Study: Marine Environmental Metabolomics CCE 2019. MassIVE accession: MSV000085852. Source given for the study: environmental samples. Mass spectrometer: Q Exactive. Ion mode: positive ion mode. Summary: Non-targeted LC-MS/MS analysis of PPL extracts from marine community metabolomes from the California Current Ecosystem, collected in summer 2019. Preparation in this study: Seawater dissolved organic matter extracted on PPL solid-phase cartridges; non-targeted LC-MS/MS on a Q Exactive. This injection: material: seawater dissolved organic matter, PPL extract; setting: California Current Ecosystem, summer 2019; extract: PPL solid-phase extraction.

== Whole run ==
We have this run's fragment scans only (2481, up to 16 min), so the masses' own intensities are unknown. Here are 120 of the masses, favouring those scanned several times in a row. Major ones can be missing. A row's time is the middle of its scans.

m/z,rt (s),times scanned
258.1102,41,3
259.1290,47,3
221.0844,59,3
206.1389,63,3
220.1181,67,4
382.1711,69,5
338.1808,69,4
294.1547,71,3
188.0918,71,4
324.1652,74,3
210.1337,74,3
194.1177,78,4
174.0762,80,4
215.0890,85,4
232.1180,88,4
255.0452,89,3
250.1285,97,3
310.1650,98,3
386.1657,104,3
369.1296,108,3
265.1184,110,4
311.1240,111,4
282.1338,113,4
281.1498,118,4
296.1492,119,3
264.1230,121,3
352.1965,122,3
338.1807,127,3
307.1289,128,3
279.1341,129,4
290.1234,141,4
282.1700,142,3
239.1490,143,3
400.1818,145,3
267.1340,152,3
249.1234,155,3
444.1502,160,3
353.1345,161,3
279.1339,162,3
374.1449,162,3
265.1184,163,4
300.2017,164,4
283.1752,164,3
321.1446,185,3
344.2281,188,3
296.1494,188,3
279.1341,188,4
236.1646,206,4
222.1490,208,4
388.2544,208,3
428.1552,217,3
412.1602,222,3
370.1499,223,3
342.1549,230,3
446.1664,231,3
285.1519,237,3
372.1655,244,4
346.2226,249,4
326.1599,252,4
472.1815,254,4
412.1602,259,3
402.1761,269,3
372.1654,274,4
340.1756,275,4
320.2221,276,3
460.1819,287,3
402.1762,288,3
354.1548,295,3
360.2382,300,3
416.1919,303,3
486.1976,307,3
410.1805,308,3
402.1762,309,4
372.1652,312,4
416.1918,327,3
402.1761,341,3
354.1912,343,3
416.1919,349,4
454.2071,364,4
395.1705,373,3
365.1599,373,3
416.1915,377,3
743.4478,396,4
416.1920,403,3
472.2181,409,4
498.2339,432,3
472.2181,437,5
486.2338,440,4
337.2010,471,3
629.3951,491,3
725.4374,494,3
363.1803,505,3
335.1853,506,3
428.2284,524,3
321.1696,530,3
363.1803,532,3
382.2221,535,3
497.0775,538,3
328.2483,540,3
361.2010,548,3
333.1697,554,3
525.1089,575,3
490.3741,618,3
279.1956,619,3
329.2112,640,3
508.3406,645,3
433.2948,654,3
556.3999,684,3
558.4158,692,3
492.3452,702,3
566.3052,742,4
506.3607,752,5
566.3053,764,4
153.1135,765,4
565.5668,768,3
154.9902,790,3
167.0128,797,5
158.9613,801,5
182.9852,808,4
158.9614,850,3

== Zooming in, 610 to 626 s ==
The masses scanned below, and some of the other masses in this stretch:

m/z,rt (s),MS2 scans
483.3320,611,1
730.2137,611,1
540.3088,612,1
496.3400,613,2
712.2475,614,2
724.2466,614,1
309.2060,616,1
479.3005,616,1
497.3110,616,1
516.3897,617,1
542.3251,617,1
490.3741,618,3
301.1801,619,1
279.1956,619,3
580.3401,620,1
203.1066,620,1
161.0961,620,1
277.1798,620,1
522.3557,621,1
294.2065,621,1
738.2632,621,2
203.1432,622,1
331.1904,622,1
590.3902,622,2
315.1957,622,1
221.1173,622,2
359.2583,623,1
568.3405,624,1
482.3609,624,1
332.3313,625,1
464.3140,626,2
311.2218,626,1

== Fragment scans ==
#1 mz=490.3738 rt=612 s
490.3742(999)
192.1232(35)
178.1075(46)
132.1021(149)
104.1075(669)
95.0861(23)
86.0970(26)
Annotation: [M+H]+ of C26H51NO7; probably LDGCC 16:0, CCCCCCCCCCCCCCCC(=O)OCC(O)COC(OCC[N+](C)(C)C)C(=O)[O-] or a near isomer. (p = 0.82).
Peaks: 490.3742: C26H52NO7+ (precursor); 192.1232: C8H18NO4+; 178.1075: C7H16NO4+; 132.1021: C6H14NO2+; 104.1075: C5H14NO+

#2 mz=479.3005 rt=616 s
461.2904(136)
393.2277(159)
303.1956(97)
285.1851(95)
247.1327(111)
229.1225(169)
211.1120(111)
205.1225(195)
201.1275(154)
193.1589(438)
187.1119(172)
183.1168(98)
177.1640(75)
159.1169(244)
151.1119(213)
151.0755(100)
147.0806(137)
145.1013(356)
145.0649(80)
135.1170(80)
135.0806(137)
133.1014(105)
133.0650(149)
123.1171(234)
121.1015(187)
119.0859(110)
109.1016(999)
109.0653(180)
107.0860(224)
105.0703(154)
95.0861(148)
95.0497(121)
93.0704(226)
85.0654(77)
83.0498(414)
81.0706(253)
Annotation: Ion formula C27H43O7+; adduct and structure open. (p = 1.00).
Peaks: 461.2904: C27H41O6+ (loss of H2O); 393.2277: C22H33O6+ (loss of C5H10O); 303.1956: C19H27O3+; 285.1851: C19H25O2+; 229.1225: C15H17O2+; 211.1120: C15H15O+; 205.1225: C13H17O2+; 201.1275: C14H17O+; 193.1589: C13H21O+; 187.1119: C13H15O+; 183.1168: C14H15+; 177.1640: C13H21+; 159.1169: C12H15+; 151.1119: C10H15O+; 151.0755: C9H11O2+; 147.0806: C10H11O+; 145.1013: C11H13+; 145.0649: C10H9O+; 135.1170: C10H15+; 135.0806: C9H11O+; 133.1014: C10H13+; 133.0650: C9H9O+; 123.1171: C9H15+; 121.1015: C9H13+; 119.0859: C9H11+; 109.1016: C8H13+; 109.0653: C7H9O+; 107.0860: C8H11+; 105.0703: C8H9+; 95.0861: C7H11+; 95.0497: C6H7O+; 93.0704: C7H9+; 85.0654: C5H9O+; 83.0498: C5H7O+; 81.0706: C6H9+

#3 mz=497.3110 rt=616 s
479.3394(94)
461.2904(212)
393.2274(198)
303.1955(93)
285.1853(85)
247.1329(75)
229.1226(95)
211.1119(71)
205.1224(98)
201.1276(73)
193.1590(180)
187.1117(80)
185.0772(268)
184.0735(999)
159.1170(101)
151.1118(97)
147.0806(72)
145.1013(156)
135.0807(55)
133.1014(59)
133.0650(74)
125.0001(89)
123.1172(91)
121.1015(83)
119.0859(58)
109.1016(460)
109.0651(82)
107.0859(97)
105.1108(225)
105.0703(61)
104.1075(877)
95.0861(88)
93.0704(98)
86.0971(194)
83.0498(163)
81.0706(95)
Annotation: Neutral losses: 2 H2O to 461.2904. By mass alone: 159.1170 C12H15+, 145.1013 C11H13+, 135.0807 C9H11O+, 133.1014 C10H13+, 123.1172 C9H15+, 121.1015 C9H13+, 119.0859 C9H11+, 109.1016 C8H13+, 109.0651 C7H9O+, 107.0859 C8H11+, 105.0703 C8H9+, 104.1075 C5H14NO+, 95.0861 C7H11+, 93.0704 C7H9+, 86.0971 C5H12N+, 83.0498 C5H7O+, 81.0706 C6H9+. Often a marker: 104.1075 (choline); isomers are possible.

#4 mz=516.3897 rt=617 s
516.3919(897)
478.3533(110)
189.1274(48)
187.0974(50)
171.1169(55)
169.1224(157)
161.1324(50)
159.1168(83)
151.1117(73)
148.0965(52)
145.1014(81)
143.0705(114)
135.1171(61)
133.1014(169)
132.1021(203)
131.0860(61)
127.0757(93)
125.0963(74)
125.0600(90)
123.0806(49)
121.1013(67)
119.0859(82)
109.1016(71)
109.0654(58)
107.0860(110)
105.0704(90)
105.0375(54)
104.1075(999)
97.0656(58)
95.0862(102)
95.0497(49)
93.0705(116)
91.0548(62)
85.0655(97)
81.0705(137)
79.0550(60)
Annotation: Tentatively LDGCC 18:1, CCCCCCCCC=CCCCCCCCC(=O)OCC(O)COC(OCC[N+](C)(C)C)C(=O)[O-] or a related isomer (C28H53NO7, [M+H]+). This scan alone may not settle the call. (p = 0.51).
Peaks: 516.3919: C28H54NO7+ (precursor); 189.1274: C13H17O+; 187.0974: C9H15O4+; 171.1169: C13H15+; 169.1224: C10H17O2+; 161.1324: C12H17+; 159.1168: C12H15+; 151.1117: C10H15O+; 148.0965: C6H14NO3+; 145.1014: C11H13+; 143.0705: C7H11O3+; 135.1171: C10H15+; 133.1014: C10H13+; 132.1021: C6H14NO2+; 131.0860: C10H11+; 127.0757: C7H11O2+; 125.0963: C8H13O+; 125.0600: C7H9O2+; 123.0806: C8H11O+; 121.1013: C9H13+; 119.0859: C9H11+; 109.1016: C8H13+; 109.0654: C7H9O+; 107.0860: C8H11+; 105.0704: C8H9+; 104.1075: C5H14NO+; 97.0656: C6H9O+; 95.0862: C7H11+; 95.0497: C6H7O+; 93.0705: C7H9+; 91.0548: C7H7+; 85.0655: C5H9O+; 81.0705: C6H9+; 79.0550: C6H7+

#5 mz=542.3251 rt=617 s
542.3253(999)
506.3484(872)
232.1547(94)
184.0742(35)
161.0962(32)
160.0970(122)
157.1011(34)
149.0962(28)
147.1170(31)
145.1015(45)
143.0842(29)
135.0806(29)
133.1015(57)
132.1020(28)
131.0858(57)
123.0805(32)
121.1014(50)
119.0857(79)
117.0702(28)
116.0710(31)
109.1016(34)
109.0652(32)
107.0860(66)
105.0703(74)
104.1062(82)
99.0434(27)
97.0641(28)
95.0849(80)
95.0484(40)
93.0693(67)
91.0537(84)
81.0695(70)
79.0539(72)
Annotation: By mass alone: 160.0970 C7H14NO3+, 145.1015 C11H13+, 133.1015 C10H13+, 131.0858 C10H11+, 121.1014 C9H13+, 119.0857 C9H11+, 107.0860 C8H11+, 105.0703 C8H9+.

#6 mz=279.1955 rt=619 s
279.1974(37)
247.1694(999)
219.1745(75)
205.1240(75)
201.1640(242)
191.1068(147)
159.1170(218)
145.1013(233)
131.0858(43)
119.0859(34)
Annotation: Ion formula C17H27O3+; adduct and structure open. (p = 1.00).
Peaks: 279.1974: C17H27O3+ (precursor); 247.1694: C16H23O2+ (loss of CH4O); 219.1745: C15H23O+ (loss of C2H4O2); 201.1640: C15H21+ (loss of C2H6O3); 191.1068: C12H15O2+ (loss of C5H12O); 159.1170: C12H15+; 145.1013: C11H13+; 131.0858: C10H11+

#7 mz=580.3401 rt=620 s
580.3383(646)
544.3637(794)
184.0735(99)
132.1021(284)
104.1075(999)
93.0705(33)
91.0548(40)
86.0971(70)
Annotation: Neutral losses: HCl to 544.3637. By mass alone: 132.1021 C6H14NO2+, 104.1075 C5H14NO+, 86.0971 C5H12N+. Often a marker: 104.1075 (choline); isomers are possible.

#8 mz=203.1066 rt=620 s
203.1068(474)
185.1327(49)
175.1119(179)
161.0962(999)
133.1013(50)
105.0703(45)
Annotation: Ion formula C13H15O2+; adduct and structure open. (p = 1.00).
Peaks: 203.1068: C13H15O2+ (precursor); 175.1119: C12H15O+ (loss of CO); 161.0962: C11H13O+ (loss of C2H2O); 133.1013: C10H13+ (loss of C3H2O2); 105.0703: C8H9+ (loss of C5H6O2)

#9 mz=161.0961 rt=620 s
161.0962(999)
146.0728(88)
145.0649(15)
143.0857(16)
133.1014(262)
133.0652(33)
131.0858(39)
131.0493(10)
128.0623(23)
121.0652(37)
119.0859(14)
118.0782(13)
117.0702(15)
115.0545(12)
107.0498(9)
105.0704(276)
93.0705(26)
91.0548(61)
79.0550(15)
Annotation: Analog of 4-Phenyl-3-buten-2-one (CC(=O)C=Cc1ccccc1); mass difference +14.0157, +CH2. Likely C11H12O, observed as [M+H]+. Likely change: one more CH2 (methylated form or homolog). The scaffold is a hypothesis.
Peaks: 161.0962: C11H13O+ (precursor); 146.0728: C10H10O+•; 145.0649: C10H9O+ (loss of CH4); 143.0857: C11H11+ (loss of H2O); 133.1014: C10H13+ (loss of CO); 131.0858: C10H11+ (loss of CH2O); 131.0493: C9H7O+ (loss of C2H6); 121.0652: C8H9O+ (loss of C3H4); 119.0859: C9H11+ (loss of C2H2O); 117.0702: C9H9+ (loss of C2H4O); 115.0545: C9H7+ (loss of C2H6O); 107.0498: C7H7O+ (loss of C4H6); 105.0704: C8H9+ (loss of C3H4O); 93.0705: C7H9+ (loss of C4H4O); 91.0548: C7H7+ (loss of C4H6O); 79.0550: C6H7+ (loss of C5H6O)

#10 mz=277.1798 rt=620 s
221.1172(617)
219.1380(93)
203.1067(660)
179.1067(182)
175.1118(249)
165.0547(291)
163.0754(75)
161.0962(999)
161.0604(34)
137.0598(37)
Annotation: Ion formula C17H25O3+; adduct and structure open. (p = 1.00).
Peaks: 221.1172: C13H17O3+ (loss of C4H8); 219.1380: C14H19O2+ (loss of C3H6O); 203.1067: C13H15O2+ (loss of C4H10O); 179.1067: C11H15O2+ (loss of C6H10O); 175.1118: C12H15O+; 165.0547: C9H9O3+; 163.0754: C10H11O2+; 161.0962: C11H13O+
Chance of each structure for C17H24O3 [M+H]+: CC(C)(C)C1=CC(=CC(=O)CO)C=C(C(C)(C)C)C1=O (0.10); other (0.90)

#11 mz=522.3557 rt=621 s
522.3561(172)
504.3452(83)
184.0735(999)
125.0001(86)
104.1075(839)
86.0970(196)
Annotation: lysophosphatidylcholine; LPC 18:1; C26H52NO7P; [M+H]+. Double-bond position and branching are not determined.
Peaks: 522.3561: C26H53NO7P+ (precursor); 504.3452: C26H51NO6P+ (loss of H2O); 184.0735: C5H15NO4P+; 125.0001: C2H6O4P+; 104.1075: C5H14NO+; 86.0970: C5H12N+

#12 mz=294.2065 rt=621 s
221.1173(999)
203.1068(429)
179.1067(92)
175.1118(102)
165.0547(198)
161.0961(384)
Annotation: Ion formula C17H28NO3+; adduct and structure open. (p = 1.00).
Peaks: 221.1173: C13H17O3+ (loss of C4H11N); 179.1067: C11H15O2+; 175.1118: C12H15O+; 165.0547: C9H9O3+; 161.0961: C11H13O+

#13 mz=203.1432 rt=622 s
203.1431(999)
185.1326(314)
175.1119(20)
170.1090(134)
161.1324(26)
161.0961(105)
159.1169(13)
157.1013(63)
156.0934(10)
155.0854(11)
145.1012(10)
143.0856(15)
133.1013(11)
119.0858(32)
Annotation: Ion formula C14H19O+; adduct and structure open. (p = 1.00).
Peaks: 203.1431: C14H19O+ (precursor); 185.1326: C14H17+ (loss of H2O); 175.1119: C12H15O+ (loss of C2H4); 170.1090: C13H14+•; 161.1324: C12H17+ (loss of C2H2O); 161.0961: C11H13O+ (loss of C3H6); 159.1169: C12H15+ (loss of C2H4O); 157.1013: C12H13+ (loss of C2H6O); 143.0856: C11H11+ (loss of C3H8O); 119.0858: C9H11+ (loss of C5H8O)

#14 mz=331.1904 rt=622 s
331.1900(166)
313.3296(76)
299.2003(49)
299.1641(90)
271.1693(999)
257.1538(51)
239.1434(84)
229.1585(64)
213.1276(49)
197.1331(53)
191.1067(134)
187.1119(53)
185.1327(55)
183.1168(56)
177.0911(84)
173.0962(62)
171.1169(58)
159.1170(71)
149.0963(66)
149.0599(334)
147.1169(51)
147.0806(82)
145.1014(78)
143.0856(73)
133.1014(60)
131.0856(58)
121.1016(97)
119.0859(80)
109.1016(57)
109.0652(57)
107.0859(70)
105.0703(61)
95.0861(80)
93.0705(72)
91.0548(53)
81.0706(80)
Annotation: Ion formula C20H27O4+; adduct and structure open. (p = 1.00).
Peaks: 331.1900: C20H27O4+ (precursor); 299.1641: C19H23O3+ (loss of CH4O); 271.1693: C18H23O2+ (loss of C2H4O2); 257.1538: C17H21O2+ (loss of C3H6O2); 239.1434: C17H19O+ (loss of C3H8O3); 229.1585: C16H21O+; 213.1276: C15H17O+; 197.1331: C15H17+; 191.1067: C12H15O2+; 187.1119: C13H15O+; 185.1327: C14H17+; 183.1168: C14H15+; 177.0911: C11H13O2+; 173.0962: C12H13O+; 171.1169: C13H15+; 159.1170: C12H15+; 149.0963: C10H13O+; 149.0599: C9H9O2+; 147.1169: C11H15+; 147.0806: C10H11O+; 145.1014: C11H13+; 143.0856: C11H11+; 133.1014: C10H13+; 131.0856: C10H11+; 121.1016: C9H13+; 119.0859: C9H11+; 109.1016: C8H13+; 109.0652: C7H9O+; 107.0859: C8H11+; 105.0703: C8H9+; 95.0861: C7H11+; 93.0705: C7H9+; 91.0548: C7H7+; 81.0706: C6H9+

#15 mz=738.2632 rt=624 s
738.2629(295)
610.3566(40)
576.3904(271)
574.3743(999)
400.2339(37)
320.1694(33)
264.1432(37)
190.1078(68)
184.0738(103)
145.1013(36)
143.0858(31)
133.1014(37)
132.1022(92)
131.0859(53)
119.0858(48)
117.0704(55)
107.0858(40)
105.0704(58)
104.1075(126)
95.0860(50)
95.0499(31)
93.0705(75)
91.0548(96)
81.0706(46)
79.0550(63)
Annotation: By mass alone: 132.1022 C6H14NO2+, 131.0859 C10H11+, 117.0704 C9H9+, 105.0704 C8H9+, 104.1075 C5H14NO+, 93.0705 C7H9+, 91.0548 C7H7+, 79.0550 C6H7+.

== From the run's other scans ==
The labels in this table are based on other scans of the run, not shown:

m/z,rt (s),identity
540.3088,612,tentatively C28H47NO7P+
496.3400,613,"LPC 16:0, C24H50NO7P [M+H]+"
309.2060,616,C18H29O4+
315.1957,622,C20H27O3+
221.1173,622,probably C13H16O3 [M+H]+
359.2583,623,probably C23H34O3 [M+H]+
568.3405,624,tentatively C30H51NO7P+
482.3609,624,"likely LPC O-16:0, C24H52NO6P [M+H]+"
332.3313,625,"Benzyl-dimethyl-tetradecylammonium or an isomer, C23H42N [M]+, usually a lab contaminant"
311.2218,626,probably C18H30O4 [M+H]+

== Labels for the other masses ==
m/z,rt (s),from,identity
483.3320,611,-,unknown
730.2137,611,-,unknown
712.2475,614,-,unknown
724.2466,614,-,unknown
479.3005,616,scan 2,C27H43O7+
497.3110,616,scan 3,unknown
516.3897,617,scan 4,"tentatively LDGCC 18:1 or an isomer, C28H53NO7 [M+H]+"
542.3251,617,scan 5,unknown
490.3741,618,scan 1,"likely LDGCC 16:0 or an isomer, C26H51NO7 [M+H]+"
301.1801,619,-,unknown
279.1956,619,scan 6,C17H27O3+
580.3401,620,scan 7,unknown
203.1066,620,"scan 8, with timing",probably [M+H-H2O]+ of the molecule that gives 221.1173 (C13H16O3)
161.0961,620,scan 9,probably C11H12O [M+H]+
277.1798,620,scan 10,C17H25O3+
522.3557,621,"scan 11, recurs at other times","LPC 18:1, C26H52NO7P [M+H]+ (perhaps background, or a peak's tail)"
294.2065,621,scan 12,C17H28NO3+
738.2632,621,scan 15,unknown
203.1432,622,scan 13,C14H19O+
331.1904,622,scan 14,C20H27O4+
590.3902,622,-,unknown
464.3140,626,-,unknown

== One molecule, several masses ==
- At 622 s, 2 masses probably come from one molecule, C13H16O3: 221.1173 [M+H]+ and 203.1066 [M+H-H2O]+.